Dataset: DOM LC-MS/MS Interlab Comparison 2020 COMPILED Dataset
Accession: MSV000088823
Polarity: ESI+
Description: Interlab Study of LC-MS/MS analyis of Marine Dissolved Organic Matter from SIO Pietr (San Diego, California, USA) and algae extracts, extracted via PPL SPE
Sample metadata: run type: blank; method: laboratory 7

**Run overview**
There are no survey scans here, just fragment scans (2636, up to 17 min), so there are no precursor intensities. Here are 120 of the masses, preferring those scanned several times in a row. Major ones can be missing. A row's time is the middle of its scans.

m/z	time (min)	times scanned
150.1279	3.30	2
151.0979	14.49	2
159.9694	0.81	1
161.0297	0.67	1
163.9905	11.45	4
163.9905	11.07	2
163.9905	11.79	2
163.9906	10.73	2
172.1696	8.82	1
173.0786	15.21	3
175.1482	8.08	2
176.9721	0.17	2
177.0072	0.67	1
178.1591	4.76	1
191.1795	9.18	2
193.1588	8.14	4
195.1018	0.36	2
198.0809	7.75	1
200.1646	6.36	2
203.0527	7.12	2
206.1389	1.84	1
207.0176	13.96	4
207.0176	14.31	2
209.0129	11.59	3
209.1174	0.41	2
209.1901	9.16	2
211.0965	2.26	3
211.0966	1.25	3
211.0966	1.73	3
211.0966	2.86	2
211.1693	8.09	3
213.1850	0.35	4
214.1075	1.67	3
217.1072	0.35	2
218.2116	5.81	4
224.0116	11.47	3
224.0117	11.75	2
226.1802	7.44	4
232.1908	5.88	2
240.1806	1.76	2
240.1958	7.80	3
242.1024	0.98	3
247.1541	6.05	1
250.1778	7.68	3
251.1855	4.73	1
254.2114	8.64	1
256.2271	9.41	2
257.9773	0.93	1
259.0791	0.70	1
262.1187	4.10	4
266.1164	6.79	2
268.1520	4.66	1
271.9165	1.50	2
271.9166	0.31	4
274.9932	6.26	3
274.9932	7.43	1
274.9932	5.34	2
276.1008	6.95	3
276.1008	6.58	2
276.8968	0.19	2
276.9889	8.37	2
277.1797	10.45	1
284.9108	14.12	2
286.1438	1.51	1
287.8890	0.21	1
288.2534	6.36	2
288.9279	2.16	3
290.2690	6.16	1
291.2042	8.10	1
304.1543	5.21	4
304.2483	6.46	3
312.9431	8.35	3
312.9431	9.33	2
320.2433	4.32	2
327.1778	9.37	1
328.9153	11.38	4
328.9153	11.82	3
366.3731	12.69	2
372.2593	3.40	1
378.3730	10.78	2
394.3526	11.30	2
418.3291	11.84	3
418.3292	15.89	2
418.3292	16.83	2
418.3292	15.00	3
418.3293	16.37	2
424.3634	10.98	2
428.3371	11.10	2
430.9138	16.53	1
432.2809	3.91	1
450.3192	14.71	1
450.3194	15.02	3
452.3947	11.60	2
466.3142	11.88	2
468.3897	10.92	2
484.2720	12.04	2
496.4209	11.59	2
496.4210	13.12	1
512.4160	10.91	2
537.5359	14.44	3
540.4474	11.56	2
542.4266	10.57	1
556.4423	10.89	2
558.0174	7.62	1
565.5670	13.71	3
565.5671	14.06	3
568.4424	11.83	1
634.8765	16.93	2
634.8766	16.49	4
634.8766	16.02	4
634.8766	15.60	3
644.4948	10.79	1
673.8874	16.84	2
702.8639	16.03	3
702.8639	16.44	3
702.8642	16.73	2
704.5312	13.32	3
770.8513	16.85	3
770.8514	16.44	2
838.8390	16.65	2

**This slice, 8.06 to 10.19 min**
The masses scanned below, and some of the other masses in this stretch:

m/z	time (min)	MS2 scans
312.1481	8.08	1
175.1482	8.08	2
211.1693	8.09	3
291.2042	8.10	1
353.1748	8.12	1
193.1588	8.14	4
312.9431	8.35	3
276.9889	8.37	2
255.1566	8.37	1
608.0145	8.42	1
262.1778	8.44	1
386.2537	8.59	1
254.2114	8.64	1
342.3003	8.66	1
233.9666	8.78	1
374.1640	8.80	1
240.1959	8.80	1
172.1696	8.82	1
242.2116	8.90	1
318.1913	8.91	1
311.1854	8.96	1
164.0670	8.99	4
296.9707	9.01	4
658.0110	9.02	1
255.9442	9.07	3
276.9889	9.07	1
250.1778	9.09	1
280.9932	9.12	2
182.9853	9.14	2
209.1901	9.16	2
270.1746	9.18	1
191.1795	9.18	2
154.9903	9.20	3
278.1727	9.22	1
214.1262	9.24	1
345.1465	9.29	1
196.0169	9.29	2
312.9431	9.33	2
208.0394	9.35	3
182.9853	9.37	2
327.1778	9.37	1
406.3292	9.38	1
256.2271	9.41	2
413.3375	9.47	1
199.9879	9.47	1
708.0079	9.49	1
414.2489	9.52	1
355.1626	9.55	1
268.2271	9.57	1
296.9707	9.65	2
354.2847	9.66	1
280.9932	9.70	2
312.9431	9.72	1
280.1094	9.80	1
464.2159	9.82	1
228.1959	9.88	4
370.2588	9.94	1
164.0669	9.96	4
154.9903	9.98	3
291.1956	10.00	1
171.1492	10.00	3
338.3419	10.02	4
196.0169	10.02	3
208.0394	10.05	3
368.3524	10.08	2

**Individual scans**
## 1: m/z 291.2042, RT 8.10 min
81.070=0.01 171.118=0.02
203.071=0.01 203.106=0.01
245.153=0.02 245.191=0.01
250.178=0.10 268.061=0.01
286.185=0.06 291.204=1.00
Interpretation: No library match. Formula: undetermined. Small ions: 81.070 C6H9+.

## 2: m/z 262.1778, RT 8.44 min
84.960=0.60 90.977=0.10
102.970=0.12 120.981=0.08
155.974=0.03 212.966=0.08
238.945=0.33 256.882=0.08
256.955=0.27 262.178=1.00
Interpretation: Likely inorganic or metal-containing ion.

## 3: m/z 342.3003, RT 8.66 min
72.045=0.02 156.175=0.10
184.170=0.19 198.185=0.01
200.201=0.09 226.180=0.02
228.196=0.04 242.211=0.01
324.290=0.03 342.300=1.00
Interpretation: Ion C20H40NO3+, likely [M+H]+ of C20H39NO3; structure open.
Peaks: 72.045 C3H6NO+ | 156.175 C10H22N+ | 184.170 C11H22NO+ | 198.185 C12H24NO+ | 200.201 C12H26NO+ | 226.180 C13H24NO2+ | 228.196 C13H26NO2+ | 324.290 C20H38NO2+ (H2O lost) | 342.300 precursor

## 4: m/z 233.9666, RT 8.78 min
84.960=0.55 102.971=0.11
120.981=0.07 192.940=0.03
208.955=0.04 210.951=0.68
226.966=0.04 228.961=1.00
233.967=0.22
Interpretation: Likely inorganic or metal-containing ion.

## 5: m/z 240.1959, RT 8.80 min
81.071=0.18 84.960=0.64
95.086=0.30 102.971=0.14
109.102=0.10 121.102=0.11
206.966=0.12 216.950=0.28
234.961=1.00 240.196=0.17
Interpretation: Tentative composition C14H26NO2+. Much of the strong signal is not assigned to this ion.

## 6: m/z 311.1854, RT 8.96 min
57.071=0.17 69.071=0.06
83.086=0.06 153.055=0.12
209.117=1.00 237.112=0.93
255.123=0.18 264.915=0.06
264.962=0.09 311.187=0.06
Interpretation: Ion C17H27O5+, likely [M+H]+ of C17H26O5; structure open.
Peaks: 57.071 C4H9+ | 69.071 C5H9+ | 83.086 C6H11+ | 153.055 C8H9O3+ | 209.117 C12H17O3+ | 237.112 C13H17O4+ (C4H10O lost) | 255.123 C13H19O5+ (C4H8 lost) | 311.187 precursor

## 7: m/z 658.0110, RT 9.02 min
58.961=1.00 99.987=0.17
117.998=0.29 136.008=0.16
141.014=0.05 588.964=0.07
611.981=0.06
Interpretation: Likely inorganic or metal-containing ion.

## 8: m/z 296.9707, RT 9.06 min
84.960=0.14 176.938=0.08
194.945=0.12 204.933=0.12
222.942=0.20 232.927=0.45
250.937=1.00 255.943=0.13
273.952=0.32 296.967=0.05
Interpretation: Likely inorganic or metal-containing ion.

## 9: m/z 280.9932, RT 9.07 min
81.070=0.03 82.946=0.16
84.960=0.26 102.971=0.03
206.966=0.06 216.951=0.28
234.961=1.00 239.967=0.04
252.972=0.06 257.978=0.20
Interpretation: Likely inorganic or metal-containing ion.

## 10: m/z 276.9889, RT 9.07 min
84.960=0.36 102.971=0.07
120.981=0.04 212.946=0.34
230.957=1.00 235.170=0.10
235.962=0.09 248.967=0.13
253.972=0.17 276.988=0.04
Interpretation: Likely inorganic or metal-containing ion.

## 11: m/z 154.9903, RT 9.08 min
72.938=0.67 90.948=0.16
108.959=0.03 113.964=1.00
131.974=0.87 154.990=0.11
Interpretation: Likely inorganic or metal-containing ion.

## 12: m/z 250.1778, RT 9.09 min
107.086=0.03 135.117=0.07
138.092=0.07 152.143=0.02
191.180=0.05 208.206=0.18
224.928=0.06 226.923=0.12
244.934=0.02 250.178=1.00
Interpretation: Ion formula C13H25NNaO2+; adduct and structure open. Another ion of the same compound would help confirm this.

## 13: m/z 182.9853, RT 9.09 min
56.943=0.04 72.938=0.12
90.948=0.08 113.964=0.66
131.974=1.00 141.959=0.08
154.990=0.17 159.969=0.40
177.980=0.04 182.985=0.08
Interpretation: Likely inorganic or metal-containing ion.

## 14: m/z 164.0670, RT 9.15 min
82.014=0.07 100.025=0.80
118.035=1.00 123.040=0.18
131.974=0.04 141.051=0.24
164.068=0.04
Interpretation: Probably not a sample metabolite as such: magnesium adduct ion, MgC6H10N3O+.

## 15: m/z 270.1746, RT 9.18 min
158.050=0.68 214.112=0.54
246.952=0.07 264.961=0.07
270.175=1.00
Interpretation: Ion C12H24N5S+, likely [M+H]+ of C12H23N5S; structure open. Class: Triazines.
Structure candidates for C12H23N5S [M+H]+, most likely first: CSc1nc(NC(C)(C)C)nc(NC(C)(C)C)n1: 45% | none of these: 55%
Peaks: 214.112 C8H16N5S+ (C4H8 lost) | 270.175 precursor

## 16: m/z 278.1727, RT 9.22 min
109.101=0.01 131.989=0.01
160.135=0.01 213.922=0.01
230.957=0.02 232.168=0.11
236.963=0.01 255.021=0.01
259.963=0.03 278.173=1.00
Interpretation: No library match. Formula: undetermined. Mass differences fit CH2O2 to 232.168. Small ions: 109.101 C8H13+.

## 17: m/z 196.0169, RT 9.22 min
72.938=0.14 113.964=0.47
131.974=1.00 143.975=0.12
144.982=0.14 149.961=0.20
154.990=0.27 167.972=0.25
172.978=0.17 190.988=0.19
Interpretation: Likely inorganic or metal-containing ion.

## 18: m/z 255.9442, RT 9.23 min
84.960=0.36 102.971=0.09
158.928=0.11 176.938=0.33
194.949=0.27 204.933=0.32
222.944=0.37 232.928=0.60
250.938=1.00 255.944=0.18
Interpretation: Likely inorganic or metal-containing ion.

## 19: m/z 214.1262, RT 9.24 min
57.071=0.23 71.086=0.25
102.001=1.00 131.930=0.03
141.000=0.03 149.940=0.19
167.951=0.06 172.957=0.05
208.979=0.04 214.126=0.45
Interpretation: Likely Octhilinone, CCCCCCCCn1sccc1=O (C11H19NOS, [M+H]+).
Structure candidates for C11H19NOS [M+H]+, most likely first: Octhilinone, CCCCCCCCn1sccc1=O: 70% | none of these: 30%
Peaks: 57.071 C4H9+ | 71.086 C5H11+ | 102.001 C3H4NOS+ | 214.126 precursor

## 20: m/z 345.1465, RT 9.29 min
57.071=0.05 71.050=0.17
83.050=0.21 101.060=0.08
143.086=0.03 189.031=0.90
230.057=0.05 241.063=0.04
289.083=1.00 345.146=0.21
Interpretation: Tentative composition C18H26KO4+. Another ion of the same compound would help confirm this.
Peaks: 57.071 C4H9+ | 71.050 C4H7O+ | 83.050 C5H7O+ | 101.060 C5H9O2+ | 189.031 C9H10KO2+ | 345.146 precursor

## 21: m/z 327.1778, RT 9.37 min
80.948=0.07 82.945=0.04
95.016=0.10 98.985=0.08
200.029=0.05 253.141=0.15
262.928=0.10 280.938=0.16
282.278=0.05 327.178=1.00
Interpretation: Tentative composition C15H28NaO6+. Another ion of the same compound would help confirm this.

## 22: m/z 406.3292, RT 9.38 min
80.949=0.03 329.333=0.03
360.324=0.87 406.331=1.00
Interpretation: Tentative composition C23H45NNaO3+. A better scan would help confirm this.
Peaks: 360.324 C22H43NNaO+ (CH2O2 lost) | 406.331 precursor

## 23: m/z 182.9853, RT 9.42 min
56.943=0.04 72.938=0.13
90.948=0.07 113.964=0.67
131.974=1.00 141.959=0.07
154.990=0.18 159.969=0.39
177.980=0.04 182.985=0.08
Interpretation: Likely inorganic or metal-containing ion.

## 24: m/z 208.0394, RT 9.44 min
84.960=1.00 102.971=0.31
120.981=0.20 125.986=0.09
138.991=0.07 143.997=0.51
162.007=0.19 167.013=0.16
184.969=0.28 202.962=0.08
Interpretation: Likely inorganic or metal-containing ion.

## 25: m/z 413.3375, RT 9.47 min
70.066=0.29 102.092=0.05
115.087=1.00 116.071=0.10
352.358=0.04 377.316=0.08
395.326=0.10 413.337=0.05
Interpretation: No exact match. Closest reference: FA 16:1 amide of ornithine ([M+H]+ 369.3112), shifted by +44.0262 (+C2H4O). So [M+H]+ of C23H44N2O4. The scaffold is a hypothesis.
Peaks: 70.066 C4H8N+ | 115.087 C5H11N2O+ | 116.071 C5H10NO2+ | 413.337 precursor

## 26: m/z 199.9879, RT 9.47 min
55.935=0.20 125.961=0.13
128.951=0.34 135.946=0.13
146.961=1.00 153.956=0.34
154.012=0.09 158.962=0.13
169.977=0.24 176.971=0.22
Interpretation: Likely inorganic or metal-containing ion.

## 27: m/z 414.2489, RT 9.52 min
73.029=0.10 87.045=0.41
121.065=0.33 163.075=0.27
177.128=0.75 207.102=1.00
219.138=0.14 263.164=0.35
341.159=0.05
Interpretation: Ion C21H36NO7+, likely [M+NH4]+ of C21H32O7; structure open. Class: Benzene and substituted derivatives.
Peaks: 73.029 C3H5O2+ | 87.045 C4H7O2+ | 121.065 C8H9O+ | 163.075 C10H11O2+ | 177.128 C12H17O+ | 207.102 C12H15O3+ | 219.138 C14H19O2+ | 263.164 C16H23O3+

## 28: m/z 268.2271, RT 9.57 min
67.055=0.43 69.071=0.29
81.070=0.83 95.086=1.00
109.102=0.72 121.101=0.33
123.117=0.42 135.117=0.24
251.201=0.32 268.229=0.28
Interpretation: Ion formula C16H30NO2+; adduct and structure open.
Peaks: 67.055 C5H7+ | 69.071 C5H9+ | 81.070 C6H9+ | 95.086 C7H11+ | 109.102 C8H13+ | 121.101 C9H13+ | 123.117 C9H15+ | 135.117 C10H15+ | 251.201 C16H27O2+ (NH3 lost) | 268.229 precursor

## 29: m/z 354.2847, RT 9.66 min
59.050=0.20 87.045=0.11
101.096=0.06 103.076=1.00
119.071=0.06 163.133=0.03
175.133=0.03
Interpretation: Ion C17H40NO6+, likely [M+NH4]+ of C17H36O6; structure open. Class: Organooxygen compounds.
Structure candidates for C17H36O6 [M+NH4]+, most likely first: CCCCOCCOCCOCOCCOCCOCCCC: 42% | none of these: 58%
Peaks: 59.050 C3H7O+ | 87.045 C4H7O2+ | 101.096 C6H13O+ | 103.076 C5H11O2+ | 119.071 C5H11O3+

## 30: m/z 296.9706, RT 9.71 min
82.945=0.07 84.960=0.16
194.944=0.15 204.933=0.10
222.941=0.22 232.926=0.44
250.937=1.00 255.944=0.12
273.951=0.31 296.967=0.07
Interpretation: Likely inorganic or metal-containing ion.

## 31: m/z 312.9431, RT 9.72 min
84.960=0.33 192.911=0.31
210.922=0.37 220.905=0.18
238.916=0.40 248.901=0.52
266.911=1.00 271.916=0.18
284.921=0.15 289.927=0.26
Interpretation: Likely inorganic or metal-containing ion.

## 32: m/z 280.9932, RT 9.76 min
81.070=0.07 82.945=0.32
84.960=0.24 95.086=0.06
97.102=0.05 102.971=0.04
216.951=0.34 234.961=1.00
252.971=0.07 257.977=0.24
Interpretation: Likely inorganic or metal-containing ion.

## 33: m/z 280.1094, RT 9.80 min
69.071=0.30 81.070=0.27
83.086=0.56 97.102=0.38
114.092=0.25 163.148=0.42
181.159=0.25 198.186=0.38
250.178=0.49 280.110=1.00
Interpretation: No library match. Formula: undetermined. Small ions: 114.092 C6H12NO+, 97.102 C7H13+, 83.086 C6H11+, 81.070 C6H9+, 69.071 C5H9+.

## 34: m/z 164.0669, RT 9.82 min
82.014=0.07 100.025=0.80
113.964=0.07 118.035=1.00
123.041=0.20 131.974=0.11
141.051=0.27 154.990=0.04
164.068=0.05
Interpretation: Probably not a sample metabolite as such: magnesium adduct ion, MgC6H10N3O+.

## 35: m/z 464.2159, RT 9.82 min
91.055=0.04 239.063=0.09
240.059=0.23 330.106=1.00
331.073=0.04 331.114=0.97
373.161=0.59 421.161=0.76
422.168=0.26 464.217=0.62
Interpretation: Ion C30H30N3S+, likely [M+H]+ of C30H29N3S; structure open.

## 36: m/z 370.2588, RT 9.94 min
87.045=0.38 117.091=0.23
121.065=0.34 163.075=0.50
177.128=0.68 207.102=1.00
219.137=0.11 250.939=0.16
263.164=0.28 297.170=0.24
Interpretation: Ion C20H36NO5+, likely [M+NH4]+ of C20H32O5; structure open.
Structure candidates for C20H32O5 [M+NH4]+, most likely first: CCOCCOCCOC(=O)CCc1cc(C)c(O)c(C(C)(C)C)c1 (in silico): 11% | none of these: 89%
Peaks: 87.045 C4H7O2+ | 117.091 C6H13O2+ | 121.065 C8H9O+ | 163.075 C10H11O2+ | 177.128 C12H17O+ | 297.170 C16H25O5+ (C4H11N lost)

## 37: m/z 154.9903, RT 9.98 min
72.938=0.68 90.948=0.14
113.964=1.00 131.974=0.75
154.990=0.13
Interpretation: Likely inorganic or metal-containing ion.

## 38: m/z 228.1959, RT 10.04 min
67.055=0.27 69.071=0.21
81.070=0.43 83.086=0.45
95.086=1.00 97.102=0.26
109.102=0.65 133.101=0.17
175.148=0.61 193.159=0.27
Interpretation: Ion formula C13H26NO2+; adduct and structure open. Class: Fatty Acyls.
Peaks: 67.055 C5H7+ | 69.071 C5H9+ | 81.070 C6H9+ | 83.086 C6H11+ | 95.086 C7H11+ | 97.102 C7H13+ | 109.102 C8H13+ | 133.101 C10H13+ | 175.148 C13H19+ (2 H2O + NH3 lost) | 193.159 C13H21O+ (H2O + NH3 lost)

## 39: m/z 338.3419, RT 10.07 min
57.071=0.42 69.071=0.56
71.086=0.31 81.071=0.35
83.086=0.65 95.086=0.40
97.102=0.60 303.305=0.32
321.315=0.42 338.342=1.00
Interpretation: [M+H]+ of FA 22:1 amide, C22H43NO; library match, given at the level the spectrum supports. Double-bond position and branching are not determined. Belongs to fatty acid amide.
Peaks: 57.071 C4H9+ | 69.071 C5H9+ | 71.086 C5H11+ | 81.071 C6H9+ | 83.086 C6H11+ | 95.086 C7H11+ | 97.102 C7H13+ | 303.305 C22H39+ (H2O + NH3 lost) | 321.315 C22H41O+ (NH3 lost) | 338.342 precursor

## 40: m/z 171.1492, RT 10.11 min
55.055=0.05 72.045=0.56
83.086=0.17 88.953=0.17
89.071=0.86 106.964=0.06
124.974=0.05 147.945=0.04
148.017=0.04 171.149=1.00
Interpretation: Ion C9H19N2O+, likely [M+H]+ of C9H18N2O; structure open.
Structure candidates for C9H18N2O [M+H]+, most likely first: 3-Cyclohexyl-1,1-dimethylurea, CN(C)C(=O)NC1CCCCC1: 25% | none of these: 75%
Peaks: 55.055 C4H7+ | 72.045 C3H6NO+ (C6H13N lost) | 83.086 C6H11+ (C3H8N2O lost) | 89.071 C3H9N2O+ (C6H10 lost) | 171.149 precursor

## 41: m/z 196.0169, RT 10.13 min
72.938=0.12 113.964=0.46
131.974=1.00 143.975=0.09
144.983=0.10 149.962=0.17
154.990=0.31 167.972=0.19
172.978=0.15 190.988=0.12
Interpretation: Likely inorganic or metal-containing ion.

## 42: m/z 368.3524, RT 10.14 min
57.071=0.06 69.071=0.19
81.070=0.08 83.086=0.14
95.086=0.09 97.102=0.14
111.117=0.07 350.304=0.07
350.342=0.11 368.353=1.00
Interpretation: Ion formula C23H46NO2+; adduct and structure open. Class: Fatty Acyls.
Peaks: 57.071 C4H9+ | 69.071 C5H9+ | 81.070 C6H9+ | 83.086 C6H11+ | 95.086 C7H11+ | 97.102 C7H13+ | 111.117 C8H15+ | 350.342 C23H44NO+ (H2O lost) | 368.353 precursor

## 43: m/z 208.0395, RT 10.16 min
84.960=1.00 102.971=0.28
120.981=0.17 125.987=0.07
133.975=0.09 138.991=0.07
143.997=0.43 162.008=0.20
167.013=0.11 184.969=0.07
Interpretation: Probably not a sample metabolite as such: calcium adduct ion, CaC7H10N3O2+.

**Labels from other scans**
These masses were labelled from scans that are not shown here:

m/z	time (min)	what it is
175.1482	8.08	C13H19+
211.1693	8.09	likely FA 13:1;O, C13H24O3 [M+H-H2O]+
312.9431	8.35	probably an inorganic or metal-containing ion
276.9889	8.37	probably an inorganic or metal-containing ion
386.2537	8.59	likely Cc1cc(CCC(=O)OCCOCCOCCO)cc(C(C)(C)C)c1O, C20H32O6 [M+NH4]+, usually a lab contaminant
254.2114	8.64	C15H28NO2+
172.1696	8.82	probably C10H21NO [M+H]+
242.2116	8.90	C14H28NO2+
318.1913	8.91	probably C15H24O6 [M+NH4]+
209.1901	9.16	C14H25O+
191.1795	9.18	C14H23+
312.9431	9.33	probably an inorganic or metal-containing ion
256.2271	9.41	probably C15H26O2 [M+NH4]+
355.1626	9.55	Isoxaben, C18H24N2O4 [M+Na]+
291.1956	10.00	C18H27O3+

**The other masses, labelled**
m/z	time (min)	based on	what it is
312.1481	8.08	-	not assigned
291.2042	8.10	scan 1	not assigned
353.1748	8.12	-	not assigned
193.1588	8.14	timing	probably [M+H-2H2O]+ of the molecule that gives 211.1693 (likely FA 13:1;O)
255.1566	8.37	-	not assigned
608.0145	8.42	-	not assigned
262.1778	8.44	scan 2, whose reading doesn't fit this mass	not assigned
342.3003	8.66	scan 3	probably C20H39NO3 [M+H]+
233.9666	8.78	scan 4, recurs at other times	probably an inorganic or metal-containing ion (perhaps background, or a peak's tail)
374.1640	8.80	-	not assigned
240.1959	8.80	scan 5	tentatively C14H26NO2+ (the spectrum may be mixed)
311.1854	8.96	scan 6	probably C17H26O5 [M+H]+
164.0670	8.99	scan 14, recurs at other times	probably a magnesium adduct ion (perhaps background, or a peak's tail)
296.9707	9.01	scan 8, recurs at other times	probably an inorganic or metal-containing ion (perhaps background, or a peak's tail)
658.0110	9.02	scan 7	probably an inorganic or metal-containing ion
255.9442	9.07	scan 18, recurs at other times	probably an inorganic or metal-containing ion (perhaps background, or a peak's tail)
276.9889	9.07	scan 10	probably an inorganic or metal-containing ion
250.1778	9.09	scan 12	probably C13H25NNaO2+
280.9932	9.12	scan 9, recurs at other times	probably an inorganic or metal-containing ion (perhaps background, or a peak's tail)
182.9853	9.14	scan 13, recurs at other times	probably an inorganic or metal-containing ion (perhaps background, or a peak's tail)
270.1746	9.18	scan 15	probably C12H23N5S [M+H]+
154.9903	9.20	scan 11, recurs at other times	probably an inorganic or metal-containing ion (perhaps background, or a peak's tail)
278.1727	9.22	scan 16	not assigned
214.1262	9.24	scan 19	likely Octhilinone, C11H19NOS [M+H]+, usually a lab contaminant
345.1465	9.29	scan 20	tentatively C18H26KO4+
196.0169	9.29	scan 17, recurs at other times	probably an inorganic or metal-containing ion (perhaps background, or a peak's tail)
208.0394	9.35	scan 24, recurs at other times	probably an inorganic or metal-containing ion (perhaps background, or a peak's tail)
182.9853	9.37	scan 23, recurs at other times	probably an inorganic or metal-containing ion (perhaps background, or a peak's tail)
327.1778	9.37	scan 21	tentatively C15H28NaO6+
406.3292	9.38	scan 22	tentatively C23H45NNaO3+
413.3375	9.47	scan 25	probably C23H44N2O4 [M+H]+
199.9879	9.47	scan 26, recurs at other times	probably an inorganic or metal-containing ion (perhaps background, or a peak's tail)
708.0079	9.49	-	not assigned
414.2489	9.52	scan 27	probably C21H32O7 [M+NH4]+
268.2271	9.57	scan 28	C16H30NO2+
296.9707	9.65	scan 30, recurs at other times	probably an inorganic or metal-containing ion (perhaps background, or a peak's tail)
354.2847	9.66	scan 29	probably C17H36O6 [M+NH4]+
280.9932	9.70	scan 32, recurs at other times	probably an inorganic or metal-containing ion (perhaps background, or a peak's tail)
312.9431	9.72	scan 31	probably an inorganic or metal-containing ion
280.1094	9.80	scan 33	not assigned
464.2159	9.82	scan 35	probably C30H29N3S [M+H]+
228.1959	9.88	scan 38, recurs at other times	C13H26NO2+ (perhaps background, or a peak's tail)
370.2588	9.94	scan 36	probably C20H32O5 [M+NH4]+
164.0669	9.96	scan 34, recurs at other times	probably a magnesium adduct ion (perhaps background, or a peak's tail)
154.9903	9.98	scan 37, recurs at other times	probably an inorganic or metal-containing ion (perhaps background, or a peak's tail)
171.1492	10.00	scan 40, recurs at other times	probably C9H18N2O [M+H]+ (perhaps background, or a peak's tail)
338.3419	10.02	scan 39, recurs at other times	putatively FA 22:1 amide, C22H43NO [M+H]+, usually a lab contaminant (perhaps background, or a peak's tail)
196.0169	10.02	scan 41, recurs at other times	probably an inorganic or metal-containing ion (perhaps background, or a peak's tail)
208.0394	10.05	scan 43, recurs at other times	probably a calcium adduct ion (perhaps background, or a peak's tail)
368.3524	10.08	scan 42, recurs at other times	C23H46NO2+ (perhaps background, or a peak's tail)

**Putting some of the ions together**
- At 8.09 min, 2 masses probably come from one molecule, likely FA 13:1;O (C13H24O3): 211.1693 [M+H-H2O]+ and 193.1588 [M+H-2H2O]+.